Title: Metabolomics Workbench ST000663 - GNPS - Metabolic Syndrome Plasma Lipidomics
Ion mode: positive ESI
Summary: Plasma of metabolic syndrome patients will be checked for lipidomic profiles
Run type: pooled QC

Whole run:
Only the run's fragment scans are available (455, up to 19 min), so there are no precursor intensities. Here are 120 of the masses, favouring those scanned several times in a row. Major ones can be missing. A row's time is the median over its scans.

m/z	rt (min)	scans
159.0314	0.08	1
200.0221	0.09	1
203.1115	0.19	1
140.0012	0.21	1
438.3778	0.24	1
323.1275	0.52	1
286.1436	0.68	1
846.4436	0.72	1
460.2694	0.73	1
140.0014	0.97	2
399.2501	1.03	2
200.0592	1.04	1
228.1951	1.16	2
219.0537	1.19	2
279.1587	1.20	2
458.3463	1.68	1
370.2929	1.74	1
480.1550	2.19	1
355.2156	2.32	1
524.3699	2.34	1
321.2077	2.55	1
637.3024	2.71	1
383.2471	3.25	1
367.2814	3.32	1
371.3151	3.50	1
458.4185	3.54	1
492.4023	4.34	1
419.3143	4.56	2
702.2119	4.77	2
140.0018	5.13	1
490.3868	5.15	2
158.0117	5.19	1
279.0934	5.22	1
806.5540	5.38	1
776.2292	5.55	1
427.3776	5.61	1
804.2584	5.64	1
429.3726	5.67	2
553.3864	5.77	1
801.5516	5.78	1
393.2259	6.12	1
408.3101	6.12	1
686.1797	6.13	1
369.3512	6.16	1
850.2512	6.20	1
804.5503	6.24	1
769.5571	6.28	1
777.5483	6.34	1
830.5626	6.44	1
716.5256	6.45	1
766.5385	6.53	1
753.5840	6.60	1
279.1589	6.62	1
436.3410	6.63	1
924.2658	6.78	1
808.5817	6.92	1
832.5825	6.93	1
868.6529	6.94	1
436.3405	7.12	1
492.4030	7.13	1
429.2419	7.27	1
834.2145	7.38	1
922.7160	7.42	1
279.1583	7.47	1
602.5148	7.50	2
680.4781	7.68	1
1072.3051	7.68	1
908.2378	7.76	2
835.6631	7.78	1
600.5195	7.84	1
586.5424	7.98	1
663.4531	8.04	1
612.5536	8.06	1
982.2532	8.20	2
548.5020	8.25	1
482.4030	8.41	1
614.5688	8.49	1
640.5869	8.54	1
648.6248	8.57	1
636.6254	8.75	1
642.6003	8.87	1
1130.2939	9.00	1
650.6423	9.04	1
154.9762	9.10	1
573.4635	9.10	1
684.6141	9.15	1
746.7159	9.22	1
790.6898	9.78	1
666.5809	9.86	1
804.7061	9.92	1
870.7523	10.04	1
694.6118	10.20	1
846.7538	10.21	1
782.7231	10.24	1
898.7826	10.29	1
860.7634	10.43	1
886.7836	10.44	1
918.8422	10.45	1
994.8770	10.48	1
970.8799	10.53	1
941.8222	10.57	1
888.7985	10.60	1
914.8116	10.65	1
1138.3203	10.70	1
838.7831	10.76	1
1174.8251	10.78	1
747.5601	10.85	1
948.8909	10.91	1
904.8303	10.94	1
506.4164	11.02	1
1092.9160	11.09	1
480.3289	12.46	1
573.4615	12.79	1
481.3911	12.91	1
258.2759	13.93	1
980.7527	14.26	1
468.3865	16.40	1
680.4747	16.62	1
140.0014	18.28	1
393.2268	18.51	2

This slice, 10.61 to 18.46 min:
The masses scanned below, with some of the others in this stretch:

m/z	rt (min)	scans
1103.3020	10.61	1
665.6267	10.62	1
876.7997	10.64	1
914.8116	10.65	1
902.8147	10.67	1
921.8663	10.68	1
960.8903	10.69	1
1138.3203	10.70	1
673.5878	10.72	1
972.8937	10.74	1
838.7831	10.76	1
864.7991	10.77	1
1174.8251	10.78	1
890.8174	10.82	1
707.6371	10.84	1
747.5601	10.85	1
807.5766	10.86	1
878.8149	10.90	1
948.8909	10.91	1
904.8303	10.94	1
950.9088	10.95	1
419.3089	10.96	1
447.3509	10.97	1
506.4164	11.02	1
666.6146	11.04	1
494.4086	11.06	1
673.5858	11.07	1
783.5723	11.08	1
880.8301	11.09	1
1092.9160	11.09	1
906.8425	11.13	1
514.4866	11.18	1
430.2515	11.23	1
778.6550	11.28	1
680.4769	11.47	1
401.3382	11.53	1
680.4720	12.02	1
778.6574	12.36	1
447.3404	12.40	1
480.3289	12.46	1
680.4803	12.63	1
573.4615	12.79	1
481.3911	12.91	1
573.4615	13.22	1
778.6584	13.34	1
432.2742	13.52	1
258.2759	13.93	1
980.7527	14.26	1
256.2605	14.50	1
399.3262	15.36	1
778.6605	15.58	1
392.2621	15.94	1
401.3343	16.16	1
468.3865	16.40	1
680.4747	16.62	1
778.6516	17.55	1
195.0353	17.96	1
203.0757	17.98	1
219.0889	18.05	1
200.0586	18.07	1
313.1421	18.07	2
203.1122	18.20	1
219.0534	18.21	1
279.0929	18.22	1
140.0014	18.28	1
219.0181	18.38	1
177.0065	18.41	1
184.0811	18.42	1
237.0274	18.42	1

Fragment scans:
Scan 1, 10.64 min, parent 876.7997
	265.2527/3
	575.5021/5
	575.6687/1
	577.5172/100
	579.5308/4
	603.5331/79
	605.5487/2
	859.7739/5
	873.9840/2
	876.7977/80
[M+NH4]+ of TG 52:2, C55H102O6 (rule-based lipid annotation).
Peak formulas, by exact mass: 876.7977 precursor; 859.7739 C55H103O6+ (NH3 lost); 603.5331 C39H71O4+; 577.5172 C37H69O4+; 575.5021 C37H67O4+

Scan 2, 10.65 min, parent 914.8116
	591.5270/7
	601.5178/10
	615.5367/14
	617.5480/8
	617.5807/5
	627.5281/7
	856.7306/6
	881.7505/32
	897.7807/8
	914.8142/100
Ion formula C58H108NO6+; adduct and structure open.

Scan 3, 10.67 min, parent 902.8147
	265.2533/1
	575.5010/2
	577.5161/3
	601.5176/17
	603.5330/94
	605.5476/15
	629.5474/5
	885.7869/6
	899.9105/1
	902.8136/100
Level 3: TG 54:3 | C57H104O6 | [M+NH4]+.
Peak formulas, by exact mass: 902.8136 precursor; 885.7869 C57H105O6+ (NH3 lost); 629.5474 C41H73O4+; 605.5476 C39H73O4+; 603.5330 C39H71O4+; 601.5176 C39H69O4+

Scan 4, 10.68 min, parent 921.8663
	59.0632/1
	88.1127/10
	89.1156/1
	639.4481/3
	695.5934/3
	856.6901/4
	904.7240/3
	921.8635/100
Best ion formula, uncertain: C58H114NO6+. The selected precursor is its M+1 isotope peak.

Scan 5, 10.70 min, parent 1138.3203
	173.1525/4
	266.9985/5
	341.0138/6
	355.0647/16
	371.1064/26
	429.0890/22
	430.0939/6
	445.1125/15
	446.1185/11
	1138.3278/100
Reads as siloxane background ion. (p = 0.95)

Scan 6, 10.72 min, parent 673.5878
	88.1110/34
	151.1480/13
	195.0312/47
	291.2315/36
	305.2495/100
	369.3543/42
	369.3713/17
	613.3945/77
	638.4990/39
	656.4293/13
Best ion formula, uncertain: C45H78NaO2+. A better scan would help confirm this.

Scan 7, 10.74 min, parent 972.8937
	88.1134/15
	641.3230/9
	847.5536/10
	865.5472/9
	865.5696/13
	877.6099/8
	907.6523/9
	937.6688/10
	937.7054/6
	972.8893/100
Best ion formula, uncertain: C62H118NO6+.

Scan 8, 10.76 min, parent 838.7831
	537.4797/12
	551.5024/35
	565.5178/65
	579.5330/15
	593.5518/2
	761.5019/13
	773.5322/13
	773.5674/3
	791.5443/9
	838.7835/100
Level 3: TG 49:0 | C52H100O6 | [M+NH4]+.
Peak formulas, by exact mass: 838.7835 precursor; 579.5330 C37H71O4+; 565.5178 C36H69O4+; 551.5024 C35H67O4+

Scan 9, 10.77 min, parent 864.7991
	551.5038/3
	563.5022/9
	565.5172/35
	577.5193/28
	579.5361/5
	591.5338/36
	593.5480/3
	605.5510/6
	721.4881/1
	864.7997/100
Level 3: TG 51:1 | C54H102O6 | [M+NH4]+.
Peak formulas, by exact mass: 864.7997 precursor; 605.5510 C39H73O4+; 593.5480 C38H73O4+; 591.5338 C38H71O4+; 579.5361 C37H71O4+; 577.5193 C37H69O4+; 565.5172 C36H69O4+; 563.5022 C36H67O4+; 551.5038 C35H67O4+

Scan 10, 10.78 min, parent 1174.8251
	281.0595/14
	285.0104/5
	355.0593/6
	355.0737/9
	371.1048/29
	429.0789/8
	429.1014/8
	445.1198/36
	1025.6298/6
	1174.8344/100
Reads as siloxane background ion. A better scan would help confirm this. (p = 0.93)

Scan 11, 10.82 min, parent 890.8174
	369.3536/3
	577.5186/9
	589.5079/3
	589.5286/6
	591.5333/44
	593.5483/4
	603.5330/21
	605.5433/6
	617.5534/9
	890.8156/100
Lipid: TG 53:2 (C56H104O6, [M+NH4]+).
Peak formulas, by exact mass: 890.8156 precursor; 617.5534 C40H73O4+; 603.5330 C39H71O4+; 593.5483 C38H73O4+; 591.5333 C38H71O4+; 577.5186 C37H69O4+; 369.3536 C27H45+

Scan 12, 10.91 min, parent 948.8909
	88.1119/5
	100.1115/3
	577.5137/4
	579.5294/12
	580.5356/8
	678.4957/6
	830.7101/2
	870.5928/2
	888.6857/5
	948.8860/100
Low-mass fragments fit 100.1115 C6H14N+, 88.1119 C5H14N+.

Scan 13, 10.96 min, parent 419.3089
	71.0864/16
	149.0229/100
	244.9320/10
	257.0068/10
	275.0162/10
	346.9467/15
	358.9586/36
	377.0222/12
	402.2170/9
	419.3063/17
Low-mass fragments fit 71.0864 C5H11+.

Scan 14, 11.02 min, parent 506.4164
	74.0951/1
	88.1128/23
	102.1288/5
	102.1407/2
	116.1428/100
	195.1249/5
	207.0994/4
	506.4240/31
Ranked ion formulas (unconfirmed): C31H56NO4+ 0.20. Low-mass fragments fit 116.1428 C7H18N+, 102.1288 C6H16N+, 88.1128 C5H14N+.

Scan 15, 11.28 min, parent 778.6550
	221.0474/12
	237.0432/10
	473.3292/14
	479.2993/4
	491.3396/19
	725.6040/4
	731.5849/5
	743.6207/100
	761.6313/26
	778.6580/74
Precursor loses NH3 to 761.6313, H2O + NH3 to 743.6207.

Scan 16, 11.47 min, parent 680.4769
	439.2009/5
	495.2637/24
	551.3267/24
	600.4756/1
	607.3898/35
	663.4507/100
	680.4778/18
Likely Tris(2,4-di-tert-butylphenyl)phosphate, CC(C)(C)c1ccc(OP(=O)(Oc2ccc(C(C)(C)C)cc2C(C)(C)C)Oc2ccc(C(C)(C)C)cc2C(C)(C)C)c(C(C)(C)C)c1 or a close isomer (C42H63O4P, [M+NH4]+). (p = 0.78).
Structure candidates for C42H63O4P [M+NH4]+, most likely first: Tris(2,4-di-tert-butylphenyl)phosphate, CC(C)(C)c1ccc(OP(=O)(Oc2ccc(C(C)(C)C)cc2C(C)(C)C)Oc2ccc(C(C)(C)C)cc2C(C)(C)C)c(C(C)(C)C)c1: 0.36; tris(3,5-ditert-butylphenyl) phosphate, CC(C)(C)c1cc(OP(=O)(Oc2cc(C(C)(C)C)cc(C(C)(C)C)c2)Oc2cc(C(C)(C)C)cc(C(C)(C)C)c2)cc(C(C)(C)C)c1: 0.04; something else: 0.60
Peak formulas, by exact mass: 680.4778 precursor; 663.4507 C42H64O4P+ (NH3 lost); 607.3898 C38H56O4P+ (C4H11N lost); 551.3267 C34H48O4P+; 495.2637 C30H40O4P+; 439.2009 C26H32O4P+

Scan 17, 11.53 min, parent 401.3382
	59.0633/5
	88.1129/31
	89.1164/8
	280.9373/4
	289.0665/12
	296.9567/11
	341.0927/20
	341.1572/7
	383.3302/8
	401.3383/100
Precursor loses H2O to 383.3302. Low-mass fragments fit 88.1129 C5H14N+.

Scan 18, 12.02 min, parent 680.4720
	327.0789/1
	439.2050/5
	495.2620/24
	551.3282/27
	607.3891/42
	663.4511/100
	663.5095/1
Ranked ion formulas (unconfirmed): C35H70NO9S+ 0.18.

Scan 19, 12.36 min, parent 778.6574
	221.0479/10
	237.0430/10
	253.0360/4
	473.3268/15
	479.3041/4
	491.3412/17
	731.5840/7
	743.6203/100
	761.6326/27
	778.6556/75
Precursor loses NH3 to 761.6326, H2O + NH3 to 743.6203.

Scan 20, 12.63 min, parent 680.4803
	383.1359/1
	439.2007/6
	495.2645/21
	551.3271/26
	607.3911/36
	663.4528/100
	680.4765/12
Likely Tris(2,4-di-tert-butylphenyl)phosphate, CC(C)(C)c1ccc(OP(=O)(Oc2ccc(C(C)(C)C)cc2C(C)(C)C)Oc2ccc(C(C)(C)C)cc2C(C)(C)C)c(C(C)(C)C)c1 or a close isomer (C42H63O4P, [M+NH4]+). (p = 0.78).
Structure candidates for C42H63O4P [M+NH4]+, most likely first: Tris(2,4-di-tert-butylphenyl)phosphate, CC(C)(C)c1ccc(OP(=O)(Oc2ccc(C(C)(C)C)cc2C(C)(C)C)Oc2ccc(C(C)(C)C)cc2C(C)(C)C)c(C(C)(C)C)c1: 0.36; tris(3,5-ditert-butylphenyl) phosphate, CC(C)(C)c1cc(OP(=O)(Oc2cc(C(C)(C)C)cc(C(C)(C)C)c2)Oc2cc(C(C)(C)C)cc(C(C)(C)C)c2)cc(C(C)(C)C)c1: 0.04; something else: 0.60
Peak formulas, by exact mass: 680.4765 precursor; 663.4528 C42H64O4P+ (NH3 lost); 607.3911 C38H56O4P+ (C4H11N lost); 551.3271 C34H48O4P+; 495.2645 C30H40O4P+

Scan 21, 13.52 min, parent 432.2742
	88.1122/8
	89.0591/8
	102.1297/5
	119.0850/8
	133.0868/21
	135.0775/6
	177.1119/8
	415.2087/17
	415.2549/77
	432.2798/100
Low-mass fragments fit 133.0868 C6H13O3+, 119.0850 C9H11+, 89.0591 C4H9O2+, 88.1122 C5H14N+. Commonly read as 133.0868 (polyethylene glycol unit), though other structures fit.

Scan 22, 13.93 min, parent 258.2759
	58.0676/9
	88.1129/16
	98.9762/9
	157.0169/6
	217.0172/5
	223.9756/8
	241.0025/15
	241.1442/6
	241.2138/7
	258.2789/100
Unassigned.

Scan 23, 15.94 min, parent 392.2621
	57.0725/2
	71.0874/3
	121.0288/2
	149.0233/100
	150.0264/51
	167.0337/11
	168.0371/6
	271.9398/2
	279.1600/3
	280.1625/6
Best ion formula, uncertain: C19H38NO7+. This spectrum alone may not be enough to confirm it. (p = 0.62).
Peak formulas, by exact mass: 167.0337 C8H7O4+; 149.0233 C8H5O3+

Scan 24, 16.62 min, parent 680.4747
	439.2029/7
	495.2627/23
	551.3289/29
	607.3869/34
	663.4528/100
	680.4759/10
Likely Tris(2,4-di-tert-butylphenyl)phosphate, CC(C)(C)c1ccc(OP(=O)(Oc2ccc(C(C)(C)C)cc2C(C)(C)C)Oc2ccc(C(C)(C)C)cc2C(C)(C)C)c(C(C)(C)C)c1 or a close isomer (C42H63O4P, [M+NH4]+). (p = 0.78).
Structure candidates for C42H63O4P [M+NH4]+, most likely first: Tris(2,4-di-tert-butylphenyl)phosphate, CC(C)(C)c1ccc(OP(=O)(Oc2ccc(C(C)(C)C)cc2C(C)(C)C)Oc2ccc(C(C)(C)C)cc2C(C)(C)C)c(C(C)(C)C)c1: 0.36; tris(3,5-ditert-butylphenyl) phosphate, CC(C)(C)c1cc(OP(=O)(Oc2cc(C(C)(C)C)cc(C(C)(C)C)c2)Oc2cc(C(C)(C)C)cc(C(C)(C)C)c2)cc(C(C)(C)C)c1: 0.04; something else: 0.60
Peak formulas, by exact mass: 680.4759 precursor; 663.4528 C42H64O4P+ (NH3 lost); 551.3289 C34H48O4P+; 439.2029 C26H32O4P+

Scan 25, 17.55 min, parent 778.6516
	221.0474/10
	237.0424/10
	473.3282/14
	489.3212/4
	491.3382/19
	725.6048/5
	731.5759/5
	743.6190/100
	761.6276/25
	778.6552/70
Precursor loses NH3 to 761.6276, H2O + NH3 to 743.6190.

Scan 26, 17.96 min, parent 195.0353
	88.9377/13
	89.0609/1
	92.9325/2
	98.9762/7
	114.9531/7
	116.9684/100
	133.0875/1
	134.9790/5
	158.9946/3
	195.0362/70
Reads as inorganic or metal-containing ion. (p = 0.80)

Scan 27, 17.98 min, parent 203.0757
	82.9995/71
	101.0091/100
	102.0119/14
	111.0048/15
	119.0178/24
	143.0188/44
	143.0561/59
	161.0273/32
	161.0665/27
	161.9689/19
Precursor loses C2H2O to 161.0665, C2H4O2 to 143.0561.

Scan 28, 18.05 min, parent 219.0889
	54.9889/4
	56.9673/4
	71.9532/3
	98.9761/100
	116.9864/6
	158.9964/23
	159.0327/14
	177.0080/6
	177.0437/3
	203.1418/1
Reads as metal adduct ion. (p = 0.71)

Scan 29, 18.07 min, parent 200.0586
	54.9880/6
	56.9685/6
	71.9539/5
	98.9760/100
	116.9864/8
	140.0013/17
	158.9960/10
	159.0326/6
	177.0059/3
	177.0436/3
Probably not a sample metabolite as such: calcium adduct ion, CaC7H14NO3+. (p = 0.58)

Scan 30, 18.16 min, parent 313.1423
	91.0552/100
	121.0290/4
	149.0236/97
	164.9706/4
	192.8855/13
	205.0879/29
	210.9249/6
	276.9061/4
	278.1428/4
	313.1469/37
Likely Benzyl butyl phthalate, CCCCOC(=O)c1ccccc1C(=O)OCc1ccccc1 or a close isomer (C19H20O4, [M+H]+). A better scan would help confirm this. (p = 0.80).
Peak formulas, by exact mass: 313.1469 precursor; 149.0236 C8H5O3+; 121.0290 C7H5O2+; 91.0552 C7H7+

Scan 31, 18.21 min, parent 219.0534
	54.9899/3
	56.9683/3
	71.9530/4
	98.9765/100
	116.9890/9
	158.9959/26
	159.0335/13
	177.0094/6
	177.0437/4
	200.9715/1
Reads as metal adduct ion. (p = 0.60)

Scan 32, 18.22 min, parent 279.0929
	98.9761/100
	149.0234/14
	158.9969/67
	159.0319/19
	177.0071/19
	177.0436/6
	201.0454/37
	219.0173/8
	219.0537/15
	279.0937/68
Ion formula C18H16OP+; adduct and structure open. Some main peaks are unassigned, so the spectrum may be mixed.

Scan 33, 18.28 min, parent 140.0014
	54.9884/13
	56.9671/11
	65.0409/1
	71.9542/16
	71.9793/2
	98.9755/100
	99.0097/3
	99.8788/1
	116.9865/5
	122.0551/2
Reads as inorganic or metal-containing ion. (p = 0.80)

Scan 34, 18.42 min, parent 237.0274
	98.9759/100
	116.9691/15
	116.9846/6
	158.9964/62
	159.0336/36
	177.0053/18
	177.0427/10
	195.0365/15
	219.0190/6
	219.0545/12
Reads as metal adduct ion. (p = 0.54)

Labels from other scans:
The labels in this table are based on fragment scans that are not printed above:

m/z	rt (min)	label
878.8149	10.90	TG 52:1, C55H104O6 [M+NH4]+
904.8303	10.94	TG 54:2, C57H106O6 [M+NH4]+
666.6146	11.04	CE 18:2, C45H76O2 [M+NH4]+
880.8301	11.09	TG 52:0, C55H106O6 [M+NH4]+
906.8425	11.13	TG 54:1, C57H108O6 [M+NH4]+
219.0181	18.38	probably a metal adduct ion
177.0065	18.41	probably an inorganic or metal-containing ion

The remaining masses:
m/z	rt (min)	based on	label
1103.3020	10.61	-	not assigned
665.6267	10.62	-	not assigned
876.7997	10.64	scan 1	TG 52:2, C55H102O6 [M+NH4]+
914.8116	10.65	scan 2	probably C58H108NO6+
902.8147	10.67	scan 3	TG 54:3, C57H104O6 [M+NH4]+
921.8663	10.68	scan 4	perhaps an isotope peak of C58H114NO6+
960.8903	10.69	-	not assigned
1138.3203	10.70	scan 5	probably a siloxane background ion
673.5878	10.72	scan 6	tentatively C45H78NaO2+
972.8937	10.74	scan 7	tentatively C62H118NO6+
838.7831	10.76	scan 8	TG 49:0, C52H100O6 [M+NH4]+
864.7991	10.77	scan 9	TG 51:1, C54H102O6 [M+NH4]+
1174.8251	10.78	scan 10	probably a siloxane background ion
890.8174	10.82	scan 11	TG 53:2, C56H104O6 [M+NH4]+
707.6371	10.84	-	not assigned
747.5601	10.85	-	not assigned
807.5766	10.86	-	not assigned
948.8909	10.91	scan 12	not assigned
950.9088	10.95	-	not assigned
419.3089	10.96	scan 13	not assigned
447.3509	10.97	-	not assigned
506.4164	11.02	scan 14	not assigned
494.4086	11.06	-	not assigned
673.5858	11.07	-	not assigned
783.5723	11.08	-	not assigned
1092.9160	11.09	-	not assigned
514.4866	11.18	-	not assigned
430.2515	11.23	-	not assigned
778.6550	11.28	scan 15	not assigned
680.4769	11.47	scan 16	likely Tris(2,4-di-tert-butylphenyl)phosphate or an isomer, C42H63O4P [M+NH4]+, usually a lab contaminant
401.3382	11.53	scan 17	not assigned
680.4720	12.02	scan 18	not assigned
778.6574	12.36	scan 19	not assigned
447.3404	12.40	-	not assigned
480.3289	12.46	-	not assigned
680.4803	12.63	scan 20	likely Tris(2,4-di-tert-butylphenyl)phosphate or an isomer, C42H63O4P [M+NH4]+, usually a lab contaminant
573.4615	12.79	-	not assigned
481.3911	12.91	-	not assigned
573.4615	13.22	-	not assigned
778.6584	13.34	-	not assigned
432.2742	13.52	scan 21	not assigned
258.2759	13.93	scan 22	not assigned
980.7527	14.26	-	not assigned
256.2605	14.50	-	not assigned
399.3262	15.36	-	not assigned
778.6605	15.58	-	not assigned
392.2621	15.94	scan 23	tentatively C19H38NO7+
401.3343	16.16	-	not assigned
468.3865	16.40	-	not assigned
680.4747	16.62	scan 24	likely Tris(2,4-di-tert-butylphenyl)phosphate or an isomer, C42H63O4P [M+NH4]+, usually a lab contaminant
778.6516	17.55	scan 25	not assigned
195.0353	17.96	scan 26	probably an inorganic or metal-containing ion
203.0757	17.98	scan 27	not assigned
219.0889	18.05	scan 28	probably a metal adduct ion
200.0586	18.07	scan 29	probably a calcium adduct ion
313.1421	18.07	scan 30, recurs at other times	likely Benzyl butyl phthalate or an isomer, C19H20O4 [M+H]+, usually a lab contaminant (perhaps background, or a peak's tail)
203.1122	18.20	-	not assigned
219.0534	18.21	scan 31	probably a metal adduct ion
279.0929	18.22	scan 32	probably C18H16OP+ (the spectrum may be mixed)
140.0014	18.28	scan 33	probably an inorganic or metal-containing ion
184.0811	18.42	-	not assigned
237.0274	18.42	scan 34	probably a metal adduct ion